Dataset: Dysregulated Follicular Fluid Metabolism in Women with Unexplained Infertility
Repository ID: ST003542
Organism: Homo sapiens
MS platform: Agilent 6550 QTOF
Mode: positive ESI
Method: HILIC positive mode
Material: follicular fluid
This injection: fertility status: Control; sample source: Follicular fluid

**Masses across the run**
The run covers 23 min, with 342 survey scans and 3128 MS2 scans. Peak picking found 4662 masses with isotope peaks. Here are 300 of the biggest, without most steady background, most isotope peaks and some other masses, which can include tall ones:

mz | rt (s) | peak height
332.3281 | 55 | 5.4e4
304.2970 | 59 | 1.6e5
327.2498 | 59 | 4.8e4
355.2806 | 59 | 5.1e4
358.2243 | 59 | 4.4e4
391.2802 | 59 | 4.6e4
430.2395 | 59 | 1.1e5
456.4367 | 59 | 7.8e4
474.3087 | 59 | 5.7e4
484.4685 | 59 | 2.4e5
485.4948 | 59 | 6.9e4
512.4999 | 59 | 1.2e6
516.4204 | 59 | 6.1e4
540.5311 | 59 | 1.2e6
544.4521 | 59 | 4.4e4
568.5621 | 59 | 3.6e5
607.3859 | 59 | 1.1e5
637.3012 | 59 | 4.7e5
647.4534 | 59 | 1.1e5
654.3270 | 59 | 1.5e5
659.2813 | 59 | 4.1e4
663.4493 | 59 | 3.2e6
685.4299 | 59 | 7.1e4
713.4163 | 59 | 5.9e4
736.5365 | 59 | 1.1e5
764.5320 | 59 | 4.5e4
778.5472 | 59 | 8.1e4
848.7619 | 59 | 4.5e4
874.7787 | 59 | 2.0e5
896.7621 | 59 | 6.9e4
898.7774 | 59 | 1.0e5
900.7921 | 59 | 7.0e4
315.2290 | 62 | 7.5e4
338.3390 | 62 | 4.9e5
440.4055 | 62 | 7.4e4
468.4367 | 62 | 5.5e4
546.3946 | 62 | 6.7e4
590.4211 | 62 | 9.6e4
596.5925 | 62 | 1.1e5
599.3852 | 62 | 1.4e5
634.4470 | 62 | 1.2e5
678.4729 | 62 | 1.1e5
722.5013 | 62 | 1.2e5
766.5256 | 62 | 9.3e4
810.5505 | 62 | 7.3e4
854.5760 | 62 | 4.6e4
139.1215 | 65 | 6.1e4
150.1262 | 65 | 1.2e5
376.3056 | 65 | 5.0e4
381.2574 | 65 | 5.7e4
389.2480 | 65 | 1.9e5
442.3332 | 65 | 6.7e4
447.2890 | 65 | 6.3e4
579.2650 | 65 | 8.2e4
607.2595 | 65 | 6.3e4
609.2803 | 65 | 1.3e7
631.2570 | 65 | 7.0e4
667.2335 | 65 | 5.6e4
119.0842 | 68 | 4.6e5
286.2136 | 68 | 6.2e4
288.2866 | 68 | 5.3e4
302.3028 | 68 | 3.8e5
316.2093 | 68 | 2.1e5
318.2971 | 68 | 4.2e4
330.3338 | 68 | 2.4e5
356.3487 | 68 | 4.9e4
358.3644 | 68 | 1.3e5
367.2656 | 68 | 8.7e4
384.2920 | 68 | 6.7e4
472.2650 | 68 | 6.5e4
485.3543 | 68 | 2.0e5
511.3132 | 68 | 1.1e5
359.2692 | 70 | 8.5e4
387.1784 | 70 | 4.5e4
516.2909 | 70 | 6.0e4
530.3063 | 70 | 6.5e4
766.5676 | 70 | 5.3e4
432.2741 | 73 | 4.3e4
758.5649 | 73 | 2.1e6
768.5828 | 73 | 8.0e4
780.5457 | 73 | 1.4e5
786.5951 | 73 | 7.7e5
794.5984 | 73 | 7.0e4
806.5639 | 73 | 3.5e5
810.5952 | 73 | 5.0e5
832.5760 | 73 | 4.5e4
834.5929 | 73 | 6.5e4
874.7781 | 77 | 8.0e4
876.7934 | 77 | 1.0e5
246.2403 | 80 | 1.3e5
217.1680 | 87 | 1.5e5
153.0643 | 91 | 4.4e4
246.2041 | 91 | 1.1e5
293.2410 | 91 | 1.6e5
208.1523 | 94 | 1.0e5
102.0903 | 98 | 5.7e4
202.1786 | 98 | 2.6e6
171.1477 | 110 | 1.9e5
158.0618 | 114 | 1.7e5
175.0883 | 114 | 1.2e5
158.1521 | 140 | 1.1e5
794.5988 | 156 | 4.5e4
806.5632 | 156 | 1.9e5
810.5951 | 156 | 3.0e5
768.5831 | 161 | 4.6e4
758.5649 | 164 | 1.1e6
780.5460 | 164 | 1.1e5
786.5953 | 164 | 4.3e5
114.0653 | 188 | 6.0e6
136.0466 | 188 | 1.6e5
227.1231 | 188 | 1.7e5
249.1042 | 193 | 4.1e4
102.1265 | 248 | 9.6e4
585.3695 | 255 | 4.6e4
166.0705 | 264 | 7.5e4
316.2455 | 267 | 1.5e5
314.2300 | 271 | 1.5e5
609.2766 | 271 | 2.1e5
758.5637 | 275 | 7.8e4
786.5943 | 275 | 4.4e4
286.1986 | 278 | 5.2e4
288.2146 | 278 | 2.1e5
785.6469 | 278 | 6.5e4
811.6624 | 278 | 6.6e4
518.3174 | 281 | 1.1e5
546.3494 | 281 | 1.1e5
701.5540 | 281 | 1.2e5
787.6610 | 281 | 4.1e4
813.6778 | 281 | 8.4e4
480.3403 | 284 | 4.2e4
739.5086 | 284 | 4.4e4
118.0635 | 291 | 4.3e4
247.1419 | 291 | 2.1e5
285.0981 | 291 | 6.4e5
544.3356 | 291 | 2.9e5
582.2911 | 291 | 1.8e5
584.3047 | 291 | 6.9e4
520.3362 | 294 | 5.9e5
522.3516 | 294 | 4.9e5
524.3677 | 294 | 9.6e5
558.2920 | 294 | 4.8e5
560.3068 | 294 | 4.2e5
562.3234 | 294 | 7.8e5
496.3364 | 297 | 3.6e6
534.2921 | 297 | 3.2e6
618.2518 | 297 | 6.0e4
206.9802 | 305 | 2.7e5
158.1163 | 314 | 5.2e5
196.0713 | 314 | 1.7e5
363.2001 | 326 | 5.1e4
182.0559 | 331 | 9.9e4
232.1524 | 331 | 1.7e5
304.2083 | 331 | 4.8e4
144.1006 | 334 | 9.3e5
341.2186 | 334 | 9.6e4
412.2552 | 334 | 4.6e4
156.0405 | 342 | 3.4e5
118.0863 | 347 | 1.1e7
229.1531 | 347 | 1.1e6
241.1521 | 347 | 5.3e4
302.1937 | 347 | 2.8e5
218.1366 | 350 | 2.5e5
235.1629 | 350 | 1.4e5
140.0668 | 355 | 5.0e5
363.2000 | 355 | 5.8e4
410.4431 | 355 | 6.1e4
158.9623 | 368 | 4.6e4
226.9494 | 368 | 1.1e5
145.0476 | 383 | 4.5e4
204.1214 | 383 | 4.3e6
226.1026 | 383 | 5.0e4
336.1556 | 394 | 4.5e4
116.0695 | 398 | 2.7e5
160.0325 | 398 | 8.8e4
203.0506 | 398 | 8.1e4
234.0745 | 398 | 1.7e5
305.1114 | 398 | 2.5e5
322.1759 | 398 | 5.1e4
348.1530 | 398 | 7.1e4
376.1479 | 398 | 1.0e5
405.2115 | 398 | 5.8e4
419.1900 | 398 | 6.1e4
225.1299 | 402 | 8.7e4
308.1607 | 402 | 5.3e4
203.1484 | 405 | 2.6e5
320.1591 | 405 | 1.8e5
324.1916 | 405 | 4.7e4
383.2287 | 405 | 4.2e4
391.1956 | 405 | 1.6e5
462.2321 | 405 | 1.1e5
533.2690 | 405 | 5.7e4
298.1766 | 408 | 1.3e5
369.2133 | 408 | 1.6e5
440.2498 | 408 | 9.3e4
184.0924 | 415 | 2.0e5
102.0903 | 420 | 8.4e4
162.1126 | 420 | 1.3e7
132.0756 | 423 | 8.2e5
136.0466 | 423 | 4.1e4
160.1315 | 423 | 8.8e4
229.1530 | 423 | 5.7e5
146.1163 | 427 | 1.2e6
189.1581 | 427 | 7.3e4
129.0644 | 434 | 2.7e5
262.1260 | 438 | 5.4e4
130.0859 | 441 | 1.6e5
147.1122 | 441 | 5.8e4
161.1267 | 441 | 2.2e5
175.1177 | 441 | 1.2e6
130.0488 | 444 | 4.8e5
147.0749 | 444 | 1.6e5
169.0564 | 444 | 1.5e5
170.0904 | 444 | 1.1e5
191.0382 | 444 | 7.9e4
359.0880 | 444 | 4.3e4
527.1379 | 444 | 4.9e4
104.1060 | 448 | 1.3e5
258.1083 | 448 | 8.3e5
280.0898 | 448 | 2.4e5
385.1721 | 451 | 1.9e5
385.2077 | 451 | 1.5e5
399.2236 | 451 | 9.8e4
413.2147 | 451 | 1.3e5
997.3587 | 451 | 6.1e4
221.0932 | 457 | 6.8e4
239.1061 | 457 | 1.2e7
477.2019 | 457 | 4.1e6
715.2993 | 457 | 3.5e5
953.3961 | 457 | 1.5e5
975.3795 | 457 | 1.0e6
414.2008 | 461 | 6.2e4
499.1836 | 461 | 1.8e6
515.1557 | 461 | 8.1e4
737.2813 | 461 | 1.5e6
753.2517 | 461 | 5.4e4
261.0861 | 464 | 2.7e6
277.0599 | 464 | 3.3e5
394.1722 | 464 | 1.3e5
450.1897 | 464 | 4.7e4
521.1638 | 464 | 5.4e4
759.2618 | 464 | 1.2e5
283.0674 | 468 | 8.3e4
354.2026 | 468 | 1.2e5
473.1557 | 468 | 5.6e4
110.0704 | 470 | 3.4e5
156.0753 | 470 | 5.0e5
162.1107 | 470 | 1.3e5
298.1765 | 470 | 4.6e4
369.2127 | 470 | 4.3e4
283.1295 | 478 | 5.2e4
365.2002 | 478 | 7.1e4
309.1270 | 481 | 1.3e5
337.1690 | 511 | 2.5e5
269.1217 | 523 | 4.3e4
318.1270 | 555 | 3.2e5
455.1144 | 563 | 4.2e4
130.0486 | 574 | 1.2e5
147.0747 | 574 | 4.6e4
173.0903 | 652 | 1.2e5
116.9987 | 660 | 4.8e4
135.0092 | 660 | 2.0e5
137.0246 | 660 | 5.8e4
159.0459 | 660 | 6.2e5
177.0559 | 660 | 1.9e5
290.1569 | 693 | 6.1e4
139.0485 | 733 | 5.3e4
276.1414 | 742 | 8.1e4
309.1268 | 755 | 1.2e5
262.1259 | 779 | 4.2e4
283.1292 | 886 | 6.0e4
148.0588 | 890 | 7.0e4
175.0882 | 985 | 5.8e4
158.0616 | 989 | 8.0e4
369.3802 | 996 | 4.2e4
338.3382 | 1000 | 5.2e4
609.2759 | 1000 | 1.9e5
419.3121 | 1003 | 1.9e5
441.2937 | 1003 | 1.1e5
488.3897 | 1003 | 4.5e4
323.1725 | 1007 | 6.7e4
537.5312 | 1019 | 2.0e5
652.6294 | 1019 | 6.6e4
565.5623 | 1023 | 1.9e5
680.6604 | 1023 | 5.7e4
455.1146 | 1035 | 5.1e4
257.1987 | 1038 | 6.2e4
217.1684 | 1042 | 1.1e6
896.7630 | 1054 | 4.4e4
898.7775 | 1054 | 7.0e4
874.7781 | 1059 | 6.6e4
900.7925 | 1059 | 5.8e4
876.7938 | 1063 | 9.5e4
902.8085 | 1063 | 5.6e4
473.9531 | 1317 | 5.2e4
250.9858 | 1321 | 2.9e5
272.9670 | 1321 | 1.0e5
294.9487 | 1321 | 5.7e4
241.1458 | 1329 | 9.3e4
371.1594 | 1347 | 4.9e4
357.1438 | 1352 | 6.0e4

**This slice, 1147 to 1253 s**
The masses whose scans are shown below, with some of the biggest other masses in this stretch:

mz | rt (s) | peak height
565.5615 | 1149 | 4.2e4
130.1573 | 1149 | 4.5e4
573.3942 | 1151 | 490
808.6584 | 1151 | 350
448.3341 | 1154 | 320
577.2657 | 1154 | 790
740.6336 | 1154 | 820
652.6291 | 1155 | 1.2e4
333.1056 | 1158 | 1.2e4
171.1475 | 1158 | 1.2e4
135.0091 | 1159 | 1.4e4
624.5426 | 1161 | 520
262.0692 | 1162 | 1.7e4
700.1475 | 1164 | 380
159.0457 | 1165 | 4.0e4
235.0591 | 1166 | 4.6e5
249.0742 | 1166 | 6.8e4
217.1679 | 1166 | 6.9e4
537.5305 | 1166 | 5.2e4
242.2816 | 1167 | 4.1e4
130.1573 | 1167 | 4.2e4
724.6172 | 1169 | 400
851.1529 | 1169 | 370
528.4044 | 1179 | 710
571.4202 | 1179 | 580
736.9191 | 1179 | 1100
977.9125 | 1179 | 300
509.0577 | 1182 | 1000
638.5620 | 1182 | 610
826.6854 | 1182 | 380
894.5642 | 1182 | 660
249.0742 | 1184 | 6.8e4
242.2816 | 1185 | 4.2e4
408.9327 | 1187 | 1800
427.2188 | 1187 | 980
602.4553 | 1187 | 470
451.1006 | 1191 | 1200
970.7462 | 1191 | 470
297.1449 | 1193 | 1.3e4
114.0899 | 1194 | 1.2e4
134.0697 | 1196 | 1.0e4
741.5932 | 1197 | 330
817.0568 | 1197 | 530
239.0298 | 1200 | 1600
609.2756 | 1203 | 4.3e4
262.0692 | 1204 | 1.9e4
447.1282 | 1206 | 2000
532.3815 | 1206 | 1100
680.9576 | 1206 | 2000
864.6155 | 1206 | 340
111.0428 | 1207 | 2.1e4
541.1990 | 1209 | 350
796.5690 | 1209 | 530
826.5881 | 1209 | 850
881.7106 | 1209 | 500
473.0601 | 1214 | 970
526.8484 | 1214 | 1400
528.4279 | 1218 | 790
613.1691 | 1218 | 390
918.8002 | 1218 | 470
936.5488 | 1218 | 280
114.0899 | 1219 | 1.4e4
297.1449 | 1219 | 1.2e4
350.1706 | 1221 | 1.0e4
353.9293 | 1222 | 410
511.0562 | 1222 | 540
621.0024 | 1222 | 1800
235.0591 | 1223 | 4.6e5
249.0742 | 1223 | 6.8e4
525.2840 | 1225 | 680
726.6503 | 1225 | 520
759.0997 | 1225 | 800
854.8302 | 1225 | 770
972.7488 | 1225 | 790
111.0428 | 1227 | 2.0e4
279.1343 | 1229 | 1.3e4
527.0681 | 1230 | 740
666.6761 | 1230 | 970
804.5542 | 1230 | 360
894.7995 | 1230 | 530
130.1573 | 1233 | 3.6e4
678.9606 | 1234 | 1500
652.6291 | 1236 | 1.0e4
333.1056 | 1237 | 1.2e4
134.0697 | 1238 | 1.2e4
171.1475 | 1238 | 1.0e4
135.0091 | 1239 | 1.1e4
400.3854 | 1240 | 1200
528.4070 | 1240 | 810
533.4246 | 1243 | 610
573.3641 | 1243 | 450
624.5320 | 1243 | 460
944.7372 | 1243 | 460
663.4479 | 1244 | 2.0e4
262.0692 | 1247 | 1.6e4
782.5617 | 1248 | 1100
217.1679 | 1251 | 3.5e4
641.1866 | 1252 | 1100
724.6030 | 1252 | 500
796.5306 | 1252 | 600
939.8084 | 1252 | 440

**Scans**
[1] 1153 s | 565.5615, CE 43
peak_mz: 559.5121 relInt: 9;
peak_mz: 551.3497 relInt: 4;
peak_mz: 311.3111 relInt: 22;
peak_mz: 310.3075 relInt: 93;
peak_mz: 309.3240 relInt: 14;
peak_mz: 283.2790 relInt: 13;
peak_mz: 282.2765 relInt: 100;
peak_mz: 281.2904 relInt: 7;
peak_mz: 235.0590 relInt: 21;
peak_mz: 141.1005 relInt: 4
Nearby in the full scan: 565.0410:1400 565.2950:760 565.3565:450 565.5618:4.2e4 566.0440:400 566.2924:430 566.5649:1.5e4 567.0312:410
Tentatively N-[2-(hexadecanoylamino)ethyl]octadecanamide, CCCCCCCCCCCCCCCCCC(=O)NCCNC(=O)CCCCCCCCCCCCCCC or a related isomer (C36H72N2O2, [M+H]+). (p = 0.65) Class: Fatty Acyls.

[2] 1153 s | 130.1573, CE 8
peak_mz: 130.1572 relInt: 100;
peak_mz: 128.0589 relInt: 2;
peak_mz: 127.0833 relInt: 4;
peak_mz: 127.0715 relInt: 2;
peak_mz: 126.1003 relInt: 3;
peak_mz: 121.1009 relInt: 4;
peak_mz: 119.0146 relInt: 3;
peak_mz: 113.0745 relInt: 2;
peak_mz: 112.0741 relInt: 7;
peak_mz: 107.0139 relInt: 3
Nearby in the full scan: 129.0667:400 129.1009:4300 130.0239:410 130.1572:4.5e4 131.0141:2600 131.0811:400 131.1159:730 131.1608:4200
Unknown.

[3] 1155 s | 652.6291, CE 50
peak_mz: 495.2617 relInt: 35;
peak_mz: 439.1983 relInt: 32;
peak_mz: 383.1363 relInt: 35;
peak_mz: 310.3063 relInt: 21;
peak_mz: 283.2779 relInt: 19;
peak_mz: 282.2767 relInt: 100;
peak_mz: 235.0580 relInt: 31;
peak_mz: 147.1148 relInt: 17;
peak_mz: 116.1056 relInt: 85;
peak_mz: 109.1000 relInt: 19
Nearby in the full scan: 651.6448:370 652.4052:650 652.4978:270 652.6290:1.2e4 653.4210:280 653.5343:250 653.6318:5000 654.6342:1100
By mass alone: 147.1148 C11H15+, 109.1000 C8H13+.

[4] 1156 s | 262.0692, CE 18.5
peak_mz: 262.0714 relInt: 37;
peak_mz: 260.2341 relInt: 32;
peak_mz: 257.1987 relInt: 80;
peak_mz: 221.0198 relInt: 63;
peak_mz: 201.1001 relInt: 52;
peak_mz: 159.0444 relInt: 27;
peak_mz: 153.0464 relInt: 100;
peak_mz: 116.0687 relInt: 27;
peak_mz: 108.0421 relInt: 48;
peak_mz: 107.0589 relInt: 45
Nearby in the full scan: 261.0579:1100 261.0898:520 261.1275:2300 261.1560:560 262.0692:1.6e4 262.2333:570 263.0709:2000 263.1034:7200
By mass alone: 107.0589 C6H7N2+.

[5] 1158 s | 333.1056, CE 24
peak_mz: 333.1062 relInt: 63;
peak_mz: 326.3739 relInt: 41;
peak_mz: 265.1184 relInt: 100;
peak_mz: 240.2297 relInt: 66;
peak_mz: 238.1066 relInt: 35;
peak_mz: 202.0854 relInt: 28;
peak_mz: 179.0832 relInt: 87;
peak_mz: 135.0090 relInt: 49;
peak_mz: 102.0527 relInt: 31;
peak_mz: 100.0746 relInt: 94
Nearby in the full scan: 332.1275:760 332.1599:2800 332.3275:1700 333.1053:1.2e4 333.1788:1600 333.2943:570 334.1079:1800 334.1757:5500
Unassigned.

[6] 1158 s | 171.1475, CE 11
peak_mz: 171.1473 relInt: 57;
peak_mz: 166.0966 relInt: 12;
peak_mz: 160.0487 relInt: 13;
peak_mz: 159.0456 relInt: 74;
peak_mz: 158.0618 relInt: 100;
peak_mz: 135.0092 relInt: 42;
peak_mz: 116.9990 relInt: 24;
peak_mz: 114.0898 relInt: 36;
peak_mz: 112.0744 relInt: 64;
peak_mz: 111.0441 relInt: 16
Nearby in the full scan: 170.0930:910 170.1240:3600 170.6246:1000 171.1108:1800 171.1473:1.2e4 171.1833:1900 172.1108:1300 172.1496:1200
Neutral losses: C3H9N to 112.0744.

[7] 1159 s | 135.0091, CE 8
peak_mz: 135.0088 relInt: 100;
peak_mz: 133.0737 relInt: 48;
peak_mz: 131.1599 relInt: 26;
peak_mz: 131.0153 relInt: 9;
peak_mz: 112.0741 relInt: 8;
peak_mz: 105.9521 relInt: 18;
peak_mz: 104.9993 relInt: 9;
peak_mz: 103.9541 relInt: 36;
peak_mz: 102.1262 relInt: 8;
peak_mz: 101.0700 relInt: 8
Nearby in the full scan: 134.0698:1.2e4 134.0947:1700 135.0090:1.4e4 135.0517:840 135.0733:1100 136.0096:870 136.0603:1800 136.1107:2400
Neutral losses: CH2O to 104.9993.

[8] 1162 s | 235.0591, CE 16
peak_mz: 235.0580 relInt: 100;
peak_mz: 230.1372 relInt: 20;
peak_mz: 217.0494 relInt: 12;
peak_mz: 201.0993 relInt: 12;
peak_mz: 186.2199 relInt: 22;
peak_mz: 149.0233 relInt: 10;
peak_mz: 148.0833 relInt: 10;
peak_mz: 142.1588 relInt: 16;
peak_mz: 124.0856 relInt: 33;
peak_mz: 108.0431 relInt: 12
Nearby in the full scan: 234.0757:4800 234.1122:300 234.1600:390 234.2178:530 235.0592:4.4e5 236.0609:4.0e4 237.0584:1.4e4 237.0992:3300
Neutral losses: H2O to 217.0494. By mass alone: 124.0856 C6H10N3+.

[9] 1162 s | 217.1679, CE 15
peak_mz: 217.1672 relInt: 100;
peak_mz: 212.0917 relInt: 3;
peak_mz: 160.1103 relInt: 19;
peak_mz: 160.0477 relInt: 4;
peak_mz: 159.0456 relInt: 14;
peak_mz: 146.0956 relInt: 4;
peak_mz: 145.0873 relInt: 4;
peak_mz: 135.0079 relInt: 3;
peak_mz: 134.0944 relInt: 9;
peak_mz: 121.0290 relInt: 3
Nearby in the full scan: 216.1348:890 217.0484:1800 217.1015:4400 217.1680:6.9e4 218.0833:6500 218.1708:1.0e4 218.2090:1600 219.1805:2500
By mass alone: 160.1103 C11H14N+, 146.0956 C10H12N+, 134.0944 C9H12N+.

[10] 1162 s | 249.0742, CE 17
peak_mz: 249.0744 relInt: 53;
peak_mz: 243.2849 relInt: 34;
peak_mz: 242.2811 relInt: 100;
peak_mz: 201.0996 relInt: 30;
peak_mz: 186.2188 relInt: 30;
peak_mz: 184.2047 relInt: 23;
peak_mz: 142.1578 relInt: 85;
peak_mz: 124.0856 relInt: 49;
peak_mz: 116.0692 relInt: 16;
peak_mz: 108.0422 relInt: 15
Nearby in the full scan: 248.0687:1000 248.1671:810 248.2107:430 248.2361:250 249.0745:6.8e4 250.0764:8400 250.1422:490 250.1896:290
By mass alone: 124.0856 C6H10N3+, 116.0692 C5H10NO2+.

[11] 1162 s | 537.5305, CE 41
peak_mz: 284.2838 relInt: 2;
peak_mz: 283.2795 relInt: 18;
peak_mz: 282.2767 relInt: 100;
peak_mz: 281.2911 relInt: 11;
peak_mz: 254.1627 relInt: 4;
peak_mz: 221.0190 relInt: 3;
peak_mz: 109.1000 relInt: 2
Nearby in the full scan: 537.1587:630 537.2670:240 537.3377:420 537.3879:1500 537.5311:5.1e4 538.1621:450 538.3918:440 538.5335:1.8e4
Tentatively N-[2-(hexadecanoylamino)ethyl]hexadecanamide, CCCCCCCCCCCCCCCC(=O)NCCNC(=O)CCCCCCCCCCCCCCC or a related isomer (C34H68N2O2, [M+H]+). (p = 0.61) Class: Fatty Acyls. This scan alone may not settle the call.

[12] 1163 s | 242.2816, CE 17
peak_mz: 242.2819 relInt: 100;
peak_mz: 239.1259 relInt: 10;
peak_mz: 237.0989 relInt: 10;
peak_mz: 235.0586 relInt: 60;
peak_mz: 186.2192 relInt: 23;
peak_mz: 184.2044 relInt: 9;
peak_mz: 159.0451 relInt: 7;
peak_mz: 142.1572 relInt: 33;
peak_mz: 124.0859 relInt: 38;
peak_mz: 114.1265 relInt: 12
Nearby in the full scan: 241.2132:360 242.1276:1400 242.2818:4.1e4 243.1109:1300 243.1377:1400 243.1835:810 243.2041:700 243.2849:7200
Neutral losses: C4H8 to 186.2192. Ion formula probably C16H36N+.

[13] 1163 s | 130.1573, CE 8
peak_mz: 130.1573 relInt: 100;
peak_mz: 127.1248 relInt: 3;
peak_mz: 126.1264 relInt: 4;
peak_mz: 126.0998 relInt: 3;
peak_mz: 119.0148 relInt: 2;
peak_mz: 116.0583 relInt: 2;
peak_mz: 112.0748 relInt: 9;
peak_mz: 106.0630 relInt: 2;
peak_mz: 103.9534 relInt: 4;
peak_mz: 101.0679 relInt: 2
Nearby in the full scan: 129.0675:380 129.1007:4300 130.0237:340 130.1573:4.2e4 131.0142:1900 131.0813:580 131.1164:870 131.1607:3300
No annotation.

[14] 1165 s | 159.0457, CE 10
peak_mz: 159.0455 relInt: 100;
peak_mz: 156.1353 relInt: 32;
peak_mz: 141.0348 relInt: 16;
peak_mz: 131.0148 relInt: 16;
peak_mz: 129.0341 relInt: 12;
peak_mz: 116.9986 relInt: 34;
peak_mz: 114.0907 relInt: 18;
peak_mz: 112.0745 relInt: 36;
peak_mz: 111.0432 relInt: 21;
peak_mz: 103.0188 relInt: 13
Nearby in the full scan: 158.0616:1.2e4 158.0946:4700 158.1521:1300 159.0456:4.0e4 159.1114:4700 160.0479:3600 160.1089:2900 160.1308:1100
Neutral losses: H2O to 141.0348, C2H4 to 131.0148, C3H6 to 116.9986, CH4S to 111.0432.

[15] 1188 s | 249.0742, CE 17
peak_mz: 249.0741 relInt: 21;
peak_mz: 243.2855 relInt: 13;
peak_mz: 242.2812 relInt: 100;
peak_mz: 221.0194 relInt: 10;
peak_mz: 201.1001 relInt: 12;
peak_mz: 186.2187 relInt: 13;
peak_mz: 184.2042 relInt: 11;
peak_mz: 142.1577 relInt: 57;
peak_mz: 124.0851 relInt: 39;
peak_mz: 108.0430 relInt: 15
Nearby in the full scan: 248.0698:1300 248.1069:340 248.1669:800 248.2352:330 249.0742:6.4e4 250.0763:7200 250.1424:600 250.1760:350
By mass alone: 124.0851 C6H10N3+.

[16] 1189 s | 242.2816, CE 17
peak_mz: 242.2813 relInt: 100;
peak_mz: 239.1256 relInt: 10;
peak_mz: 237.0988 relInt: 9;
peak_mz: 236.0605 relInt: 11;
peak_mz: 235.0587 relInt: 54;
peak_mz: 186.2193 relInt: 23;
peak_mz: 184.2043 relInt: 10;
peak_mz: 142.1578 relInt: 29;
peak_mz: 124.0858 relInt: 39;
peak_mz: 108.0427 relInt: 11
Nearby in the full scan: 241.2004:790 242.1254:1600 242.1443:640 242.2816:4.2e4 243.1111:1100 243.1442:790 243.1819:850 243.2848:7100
Neutral losses: C4H8 to 186.2193. Ion formula probably C16H36N+.

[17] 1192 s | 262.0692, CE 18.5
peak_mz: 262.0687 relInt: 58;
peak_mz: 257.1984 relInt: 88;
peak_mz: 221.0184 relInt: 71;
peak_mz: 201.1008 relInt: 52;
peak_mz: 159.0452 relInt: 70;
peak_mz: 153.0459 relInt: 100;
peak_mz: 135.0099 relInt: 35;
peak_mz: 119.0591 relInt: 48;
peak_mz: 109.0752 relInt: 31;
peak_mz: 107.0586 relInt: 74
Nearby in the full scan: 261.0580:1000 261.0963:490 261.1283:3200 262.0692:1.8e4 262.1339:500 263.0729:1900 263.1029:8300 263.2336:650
By mass alone: 119.0591 C7H7N2+, 109.0752 C6H9N2+, 107.0586 C6H7N2+.

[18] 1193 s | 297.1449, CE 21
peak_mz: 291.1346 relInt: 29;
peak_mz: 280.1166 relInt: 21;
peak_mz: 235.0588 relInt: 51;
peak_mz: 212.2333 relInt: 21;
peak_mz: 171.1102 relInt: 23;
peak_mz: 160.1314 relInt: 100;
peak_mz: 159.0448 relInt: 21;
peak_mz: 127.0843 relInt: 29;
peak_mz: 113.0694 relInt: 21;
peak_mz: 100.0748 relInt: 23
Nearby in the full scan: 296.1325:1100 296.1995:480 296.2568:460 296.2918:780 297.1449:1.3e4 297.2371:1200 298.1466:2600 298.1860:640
By mass alone: 113.0694 C5H9N2O+.

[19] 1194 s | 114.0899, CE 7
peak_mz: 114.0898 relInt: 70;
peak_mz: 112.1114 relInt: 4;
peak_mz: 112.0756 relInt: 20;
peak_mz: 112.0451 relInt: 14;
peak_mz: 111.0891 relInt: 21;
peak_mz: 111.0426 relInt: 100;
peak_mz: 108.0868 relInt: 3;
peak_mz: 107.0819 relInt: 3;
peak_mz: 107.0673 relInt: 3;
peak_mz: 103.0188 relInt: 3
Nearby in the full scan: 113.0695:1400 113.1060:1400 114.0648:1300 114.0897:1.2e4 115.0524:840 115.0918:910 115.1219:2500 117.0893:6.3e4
Ion formula probably C6H12NO+. May be an in-source fragment. Much of the strong signal is not assigned to this ion.

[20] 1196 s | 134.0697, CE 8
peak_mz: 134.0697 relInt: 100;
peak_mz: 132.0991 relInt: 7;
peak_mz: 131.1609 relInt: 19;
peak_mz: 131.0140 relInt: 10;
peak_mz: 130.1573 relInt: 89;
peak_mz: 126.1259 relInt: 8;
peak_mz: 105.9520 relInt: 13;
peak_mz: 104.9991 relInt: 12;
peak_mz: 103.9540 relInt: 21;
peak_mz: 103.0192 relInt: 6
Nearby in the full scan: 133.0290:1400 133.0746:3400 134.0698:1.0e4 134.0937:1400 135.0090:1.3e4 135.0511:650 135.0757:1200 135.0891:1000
Not annotated.

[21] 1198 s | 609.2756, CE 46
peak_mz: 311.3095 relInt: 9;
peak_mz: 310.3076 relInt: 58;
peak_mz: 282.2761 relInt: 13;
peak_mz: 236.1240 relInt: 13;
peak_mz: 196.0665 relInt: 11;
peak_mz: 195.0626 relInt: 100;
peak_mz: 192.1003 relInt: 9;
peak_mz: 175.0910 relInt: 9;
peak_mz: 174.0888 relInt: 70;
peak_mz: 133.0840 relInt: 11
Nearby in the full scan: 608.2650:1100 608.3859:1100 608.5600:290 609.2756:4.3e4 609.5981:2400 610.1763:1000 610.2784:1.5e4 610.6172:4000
Reserpine, COC(=O)C1C2CC3c4[nH]c5cc(OC)ccc5c4CCN3CC2CC(OC(=O)c2cc(OC)c(OC)c(OC)c2)C1OC or a close isomer (C33H40N2O9, [M+H]+).

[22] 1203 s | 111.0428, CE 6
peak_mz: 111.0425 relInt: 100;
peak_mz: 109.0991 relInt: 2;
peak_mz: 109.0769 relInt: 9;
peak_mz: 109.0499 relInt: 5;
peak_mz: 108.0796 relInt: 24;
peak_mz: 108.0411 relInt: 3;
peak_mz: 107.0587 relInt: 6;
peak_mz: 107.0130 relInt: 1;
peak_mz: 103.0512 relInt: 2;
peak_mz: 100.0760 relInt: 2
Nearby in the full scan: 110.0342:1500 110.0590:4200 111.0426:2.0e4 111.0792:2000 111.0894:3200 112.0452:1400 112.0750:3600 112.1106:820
Not annotated.

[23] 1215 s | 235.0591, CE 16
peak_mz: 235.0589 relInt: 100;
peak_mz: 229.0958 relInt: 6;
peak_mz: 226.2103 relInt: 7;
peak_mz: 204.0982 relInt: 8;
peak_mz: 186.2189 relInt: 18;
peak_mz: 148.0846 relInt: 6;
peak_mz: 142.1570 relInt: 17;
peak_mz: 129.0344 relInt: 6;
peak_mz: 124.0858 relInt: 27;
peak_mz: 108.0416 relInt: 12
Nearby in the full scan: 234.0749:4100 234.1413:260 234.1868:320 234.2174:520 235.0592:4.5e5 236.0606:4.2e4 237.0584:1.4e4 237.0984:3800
By mass alone: 124.0858 C6H10N3+.

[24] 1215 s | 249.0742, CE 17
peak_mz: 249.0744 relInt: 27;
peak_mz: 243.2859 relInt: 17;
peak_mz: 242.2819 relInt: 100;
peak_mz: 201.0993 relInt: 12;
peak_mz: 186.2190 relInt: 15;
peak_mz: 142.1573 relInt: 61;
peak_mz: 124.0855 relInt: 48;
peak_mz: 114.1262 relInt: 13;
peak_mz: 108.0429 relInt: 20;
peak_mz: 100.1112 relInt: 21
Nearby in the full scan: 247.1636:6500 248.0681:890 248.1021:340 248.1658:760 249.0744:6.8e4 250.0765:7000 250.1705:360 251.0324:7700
By mass alone: 124.0855 C6H10N3+, 100.1112 C6H14N+.

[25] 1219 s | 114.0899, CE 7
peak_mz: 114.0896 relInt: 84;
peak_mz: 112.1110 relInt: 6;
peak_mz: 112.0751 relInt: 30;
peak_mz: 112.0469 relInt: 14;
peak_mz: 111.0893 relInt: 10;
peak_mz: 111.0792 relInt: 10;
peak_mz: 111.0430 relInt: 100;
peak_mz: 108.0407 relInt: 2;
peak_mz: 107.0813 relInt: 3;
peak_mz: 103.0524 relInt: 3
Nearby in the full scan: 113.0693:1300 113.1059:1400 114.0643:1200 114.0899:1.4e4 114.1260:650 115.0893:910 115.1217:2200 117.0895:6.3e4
Ion formula probably C6H12NO+. May be an in-source fragment.

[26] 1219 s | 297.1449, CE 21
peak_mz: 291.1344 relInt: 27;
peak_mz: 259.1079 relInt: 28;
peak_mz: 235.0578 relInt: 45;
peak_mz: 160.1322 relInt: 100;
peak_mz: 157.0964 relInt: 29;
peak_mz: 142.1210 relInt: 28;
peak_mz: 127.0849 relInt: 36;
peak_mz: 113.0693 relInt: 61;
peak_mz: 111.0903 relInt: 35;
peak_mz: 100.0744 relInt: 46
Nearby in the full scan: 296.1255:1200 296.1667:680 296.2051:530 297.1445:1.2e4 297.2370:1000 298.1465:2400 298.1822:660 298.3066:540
By mass alone: 160.1322 C8H18NO2+, 113.0693 C5H9N2O+, 111.0903 C6H11N2+. Ranked ion formulas (unconfirmed): C11H25N2O5S+ 0.21.

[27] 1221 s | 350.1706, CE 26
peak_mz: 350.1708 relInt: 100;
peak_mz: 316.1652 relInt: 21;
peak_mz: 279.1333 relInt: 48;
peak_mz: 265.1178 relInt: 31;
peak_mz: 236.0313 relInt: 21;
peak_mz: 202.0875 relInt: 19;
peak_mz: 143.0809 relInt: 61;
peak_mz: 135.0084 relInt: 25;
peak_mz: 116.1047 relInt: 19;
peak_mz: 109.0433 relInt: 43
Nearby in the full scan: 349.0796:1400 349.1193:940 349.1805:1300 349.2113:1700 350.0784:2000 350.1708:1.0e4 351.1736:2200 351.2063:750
Unknown.

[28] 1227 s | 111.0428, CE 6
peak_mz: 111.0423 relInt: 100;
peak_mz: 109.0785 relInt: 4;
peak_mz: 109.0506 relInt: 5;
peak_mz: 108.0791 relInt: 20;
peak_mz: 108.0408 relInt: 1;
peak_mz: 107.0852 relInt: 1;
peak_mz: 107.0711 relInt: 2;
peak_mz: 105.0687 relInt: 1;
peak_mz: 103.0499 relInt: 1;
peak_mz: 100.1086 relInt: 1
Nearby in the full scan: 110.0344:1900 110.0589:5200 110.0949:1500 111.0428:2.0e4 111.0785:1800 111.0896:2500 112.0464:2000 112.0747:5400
Unassigned.

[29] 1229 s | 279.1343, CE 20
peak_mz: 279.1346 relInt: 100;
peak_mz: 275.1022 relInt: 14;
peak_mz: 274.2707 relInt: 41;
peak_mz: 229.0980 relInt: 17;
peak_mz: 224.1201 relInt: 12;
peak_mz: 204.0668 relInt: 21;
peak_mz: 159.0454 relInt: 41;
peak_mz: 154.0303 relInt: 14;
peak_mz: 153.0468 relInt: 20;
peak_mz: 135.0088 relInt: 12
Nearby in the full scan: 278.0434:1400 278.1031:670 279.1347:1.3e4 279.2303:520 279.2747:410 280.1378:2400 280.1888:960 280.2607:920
No confident match or formula.

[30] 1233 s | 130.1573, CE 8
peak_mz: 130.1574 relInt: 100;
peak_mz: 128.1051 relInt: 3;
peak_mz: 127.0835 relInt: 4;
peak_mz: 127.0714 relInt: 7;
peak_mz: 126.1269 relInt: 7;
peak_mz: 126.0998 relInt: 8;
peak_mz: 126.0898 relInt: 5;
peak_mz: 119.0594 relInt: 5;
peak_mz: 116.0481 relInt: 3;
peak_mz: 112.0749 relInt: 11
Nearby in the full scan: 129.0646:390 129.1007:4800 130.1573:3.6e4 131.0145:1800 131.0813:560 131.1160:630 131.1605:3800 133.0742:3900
Unknown.

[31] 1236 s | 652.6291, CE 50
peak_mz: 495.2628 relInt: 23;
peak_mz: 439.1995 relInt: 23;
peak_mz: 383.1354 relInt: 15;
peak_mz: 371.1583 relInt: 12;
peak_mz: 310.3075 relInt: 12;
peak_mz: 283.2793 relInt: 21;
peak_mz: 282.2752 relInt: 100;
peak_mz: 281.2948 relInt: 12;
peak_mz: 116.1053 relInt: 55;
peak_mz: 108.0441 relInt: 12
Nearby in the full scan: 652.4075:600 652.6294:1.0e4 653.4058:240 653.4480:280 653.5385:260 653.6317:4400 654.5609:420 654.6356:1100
By mass alone: 108.0441 C6H6NO+.

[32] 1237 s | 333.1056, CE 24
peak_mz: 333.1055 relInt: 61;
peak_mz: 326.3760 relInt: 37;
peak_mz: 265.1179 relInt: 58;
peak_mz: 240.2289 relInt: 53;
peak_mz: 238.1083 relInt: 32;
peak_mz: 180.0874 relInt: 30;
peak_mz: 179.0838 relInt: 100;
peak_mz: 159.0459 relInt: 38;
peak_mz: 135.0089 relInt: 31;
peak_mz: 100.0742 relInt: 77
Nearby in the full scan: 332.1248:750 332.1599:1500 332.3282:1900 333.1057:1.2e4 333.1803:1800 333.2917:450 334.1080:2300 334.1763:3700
No annotation.

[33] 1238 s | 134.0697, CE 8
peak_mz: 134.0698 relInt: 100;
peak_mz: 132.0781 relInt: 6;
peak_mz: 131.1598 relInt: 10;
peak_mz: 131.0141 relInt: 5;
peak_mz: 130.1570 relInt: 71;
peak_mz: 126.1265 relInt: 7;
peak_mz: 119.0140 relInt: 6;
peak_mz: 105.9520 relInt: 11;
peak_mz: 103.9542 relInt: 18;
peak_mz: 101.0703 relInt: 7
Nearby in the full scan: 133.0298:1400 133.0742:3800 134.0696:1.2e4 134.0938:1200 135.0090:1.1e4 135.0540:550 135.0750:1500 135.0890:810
By mass alone: 101.0703 C4H9N2O+.

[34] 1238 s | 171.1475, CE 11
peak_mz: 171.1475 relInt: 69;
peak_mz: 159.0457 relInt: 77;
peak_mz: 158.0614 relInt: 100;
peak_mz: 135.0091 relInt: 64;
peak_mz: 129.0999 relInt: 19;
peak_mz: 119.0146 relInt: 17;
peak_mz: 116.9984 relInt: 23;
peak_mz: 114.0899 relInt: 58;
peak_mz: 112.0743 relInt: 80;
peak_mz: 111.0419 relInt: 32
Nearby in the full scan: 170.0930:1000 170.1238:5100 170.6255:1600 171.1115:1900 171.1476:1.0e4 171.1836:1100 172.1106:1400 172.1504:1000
Neutral losses: C3H6 to 129.0999, C3H9N to 112.0743. Ion formula probably C9H19N2O+. The call may need more than this one scan. Much of the strong signal is not assigned to this ion.

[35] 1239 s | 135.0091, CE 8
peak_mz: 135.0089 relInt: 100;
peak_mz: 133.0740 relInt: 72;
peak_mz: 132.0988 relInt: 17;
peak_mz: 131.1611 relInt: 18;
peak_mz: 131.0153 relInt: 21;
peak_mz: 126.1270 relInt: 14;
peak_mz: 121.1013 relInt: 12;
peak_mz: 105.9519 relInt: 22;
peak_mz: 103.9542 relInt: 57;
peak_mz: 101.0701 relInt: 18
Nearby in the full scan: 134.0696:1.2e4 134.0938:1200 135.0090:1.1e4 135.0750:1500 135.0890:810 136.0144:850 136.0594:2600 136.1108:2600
No confident match or formula.

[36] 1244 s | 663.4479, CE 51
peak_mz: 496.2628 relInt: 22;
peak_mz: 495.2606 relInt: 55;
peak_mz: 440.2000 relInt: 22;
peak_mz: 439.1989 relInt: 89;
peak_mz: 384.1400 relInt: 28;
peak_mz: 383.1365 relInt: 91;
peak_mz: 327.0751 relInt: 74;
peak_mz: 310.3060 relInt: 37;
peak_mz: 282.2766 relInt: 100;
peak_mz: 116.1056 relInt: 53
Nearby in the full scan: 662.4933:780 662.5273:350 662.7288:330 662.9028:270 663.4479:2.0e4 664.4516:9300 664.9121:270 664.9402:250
Ion formula C42H64O4P+; adduct and structure open.

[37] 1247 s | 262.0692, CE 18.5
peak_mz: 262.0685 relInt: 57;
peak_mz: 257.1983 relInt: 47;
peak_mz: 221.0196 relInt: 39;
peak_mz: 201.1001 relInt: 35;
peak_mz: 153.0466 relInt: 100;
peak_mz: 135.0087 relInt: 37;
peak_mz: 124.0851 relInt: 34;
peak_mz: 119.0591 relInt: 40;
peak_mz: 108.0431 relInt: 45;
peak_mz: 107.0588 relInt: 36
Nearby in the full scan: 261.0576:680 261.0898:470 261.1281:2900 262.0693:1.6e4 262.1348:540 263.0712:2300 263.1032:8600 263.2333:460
By mass alone: 124.0851 C6H10N3+, 119.0591 C7H7N2+, 107.0588 C6H7N2+.

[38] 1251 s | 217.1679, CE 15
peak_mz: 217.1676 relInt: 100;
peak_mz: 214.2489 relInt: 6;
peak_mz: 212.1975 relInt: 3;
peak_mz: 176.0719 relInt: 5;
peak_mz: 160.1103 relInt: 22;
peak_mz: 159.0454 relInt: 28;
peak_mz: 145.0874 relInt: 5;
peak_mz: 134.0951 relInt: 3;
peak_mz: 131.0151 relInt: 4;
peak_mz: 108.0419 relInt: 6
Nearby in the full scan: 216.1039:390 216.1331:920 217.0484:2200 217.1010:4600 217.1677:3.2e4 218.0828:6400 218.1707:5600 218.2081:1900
By mass alone: 160.1103 C11H14N+, 134.0951 C9H12N+.

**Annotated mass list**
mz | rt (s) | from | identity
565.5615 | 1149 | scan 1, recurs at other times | tentatively N-[2-(hexadecanoylamino)ethyl]octadecanamide or an isomer, C36H72N2O2 [M+H]+, usually a lab contaminant (perhaps background, or a peak's tail)
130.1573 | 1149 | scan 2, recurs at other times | unknown (perhaps background, or a peak's tail)
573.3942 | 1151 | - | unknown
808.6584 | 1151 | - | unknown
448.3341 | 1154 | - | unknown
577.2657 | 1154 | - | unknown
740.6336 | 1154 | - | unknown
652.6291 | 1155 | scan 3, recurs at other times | unknown (perhaps background, or a peak's tail)
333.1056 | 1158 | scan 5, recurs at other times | unknown (perhaps background, or a peak's tail)
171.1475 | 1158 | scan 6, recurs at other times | unknown (perhaps background, or a peak's tail)
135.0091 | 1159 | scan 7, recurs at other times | unknown (perhaps background, or a peak's tail)
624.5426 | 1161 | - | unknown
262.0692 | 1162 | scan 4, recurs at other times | unknown (perhaps background, or a peak's tail)
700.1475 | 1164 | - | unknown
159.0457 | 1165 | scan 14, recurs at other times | unknown (perhaps background, or a peak's tail)
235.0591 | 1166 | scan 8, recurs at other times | unknown (perhaps background, or a peak's tail)
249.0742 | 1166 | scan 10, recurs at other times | unknown (perhaps background, or a peak's tail)
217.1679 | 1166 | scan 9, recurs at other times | unknown (perhaps background, or a peak's tail)
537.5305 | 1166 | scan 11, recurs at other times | tentatively N-[2-(hexadecanoylamino)ethyl]hexadecanamide or an isomer, C34H68N2O2 [M+H]+, usually a lab contaminant (perhaps background, or a peak's tail)
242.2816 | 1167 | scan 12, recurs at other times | tentatively C16H36N+ (perhaps background, or a peak's tail)
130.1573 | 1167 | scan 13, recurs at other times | unknown (perhaps background, or a peak's tail)
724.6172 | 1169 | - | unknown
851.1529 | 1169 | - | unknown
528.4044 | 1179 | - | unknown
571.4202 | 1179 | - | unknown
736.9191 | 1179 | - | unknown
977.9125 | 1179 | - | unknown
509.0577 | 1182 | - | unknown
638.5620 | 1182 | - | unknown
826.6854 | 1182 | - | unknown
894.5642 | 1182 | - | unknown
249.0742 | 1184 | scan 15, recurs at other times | unknown (perhaps background, or a peak's tail)
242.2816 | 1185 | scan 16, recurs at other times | tentatively C16H36N+ (perhaps background, or a peak's tail)
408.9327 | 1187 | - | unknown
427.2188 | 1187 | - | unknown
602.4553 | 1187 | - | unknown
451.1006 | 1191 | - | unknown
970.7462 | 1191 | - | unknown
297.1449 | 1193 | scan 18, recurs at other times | unknown (perhaps background, or a peak's tail)
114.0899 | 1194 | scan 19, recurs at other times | tentatively C6H12NO+ (the spectrum may be mixed) (perhaps background, or a peak's tail)
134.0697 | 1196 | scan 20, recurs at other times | unknown (perhaps background, or a peak's tail)
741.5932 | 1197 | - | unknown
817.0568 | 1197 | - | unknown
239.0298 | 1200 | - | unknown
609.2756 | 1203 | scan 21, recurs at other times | likely Reserpine or an isomer, C33H40N2O9 [M+H]+, often an added standard (perhaps background, or a peak's tail)
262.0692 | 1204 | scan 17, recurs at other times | unknown (perhaps background, or a peak's tail)
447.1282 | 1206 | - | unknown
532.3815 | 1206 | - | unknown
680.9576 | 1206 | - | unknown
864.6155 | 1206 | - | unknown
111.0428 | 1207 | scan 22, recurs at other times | unknown (perhaps background, or a peak's tail)
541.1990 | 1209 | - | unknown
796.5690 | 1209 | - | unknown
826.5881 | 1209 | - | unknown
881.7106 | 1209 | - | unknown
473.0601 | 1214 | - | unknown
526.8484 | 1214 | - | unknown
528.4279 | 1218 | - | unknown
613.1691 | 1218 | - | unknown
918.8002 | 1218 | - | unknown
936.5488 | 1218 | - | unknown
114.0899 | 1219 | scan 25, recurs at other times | tentatively C6H12NO+ (perhaps background, or a peak's tail)
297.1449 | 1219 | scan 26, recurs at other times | unknown (perhaps background, or a peak's tail)
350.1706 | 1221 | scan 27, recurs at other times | unknown (perhaps background, or a peak's tail)
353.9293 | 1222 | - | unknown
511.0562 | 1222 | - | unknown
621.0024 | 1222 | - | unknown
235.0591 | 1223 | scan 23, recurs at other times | unknown (perhaps background, or a peak's tail)
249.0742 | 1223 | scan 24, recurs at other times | unknown (perhaps background, or a peak's tail)
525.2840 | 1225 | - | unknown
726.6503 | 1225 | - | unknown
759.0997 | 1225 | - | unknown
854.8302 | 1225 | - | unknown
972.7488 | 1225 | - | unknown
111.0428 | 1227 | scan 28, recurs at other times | unknown (perhaps background, or a peak's tail)
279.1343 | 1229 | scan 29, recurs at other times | unknown (perhaps background, or a peak's tail)
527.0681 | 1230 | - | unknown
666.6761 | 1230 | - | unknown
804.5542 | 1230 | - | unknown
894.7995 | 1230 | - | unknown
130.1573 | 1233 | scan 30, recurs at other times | unknown (perhaps background, or a peak's tail)
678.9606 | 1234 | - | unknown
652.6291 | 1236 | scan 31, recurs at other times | unknown (perhaps background, or a peak's tail)
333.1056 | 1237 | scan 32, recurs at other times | unknown (perhaps background, or a peak's tail)
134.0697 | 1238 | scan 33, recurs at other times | unknown (perhaps background, or a peak's tail)
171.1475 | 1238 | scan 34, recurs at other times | tentatively C9H19N2O+ (the spectrum may be mixed) (perhaps background, or a peak's tail)
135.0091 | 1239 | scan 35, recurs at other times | unknown (perhaps background, or a peak's tail)
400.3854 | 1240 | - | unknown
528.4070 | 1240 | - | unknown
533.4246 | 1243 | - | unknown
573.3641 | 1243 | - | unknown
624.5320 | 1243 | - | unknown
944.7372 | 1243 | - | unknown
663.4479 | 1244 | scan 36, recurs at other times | probably C42H64O4P+ (perhaps background, or a peak's tail)
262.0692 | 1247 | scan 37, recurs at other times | unknown (perhaps background, or a peak's tail)
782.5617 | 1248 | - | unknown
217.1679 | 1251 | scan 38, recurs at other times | unknown (perhaps background, or a peak's tail)
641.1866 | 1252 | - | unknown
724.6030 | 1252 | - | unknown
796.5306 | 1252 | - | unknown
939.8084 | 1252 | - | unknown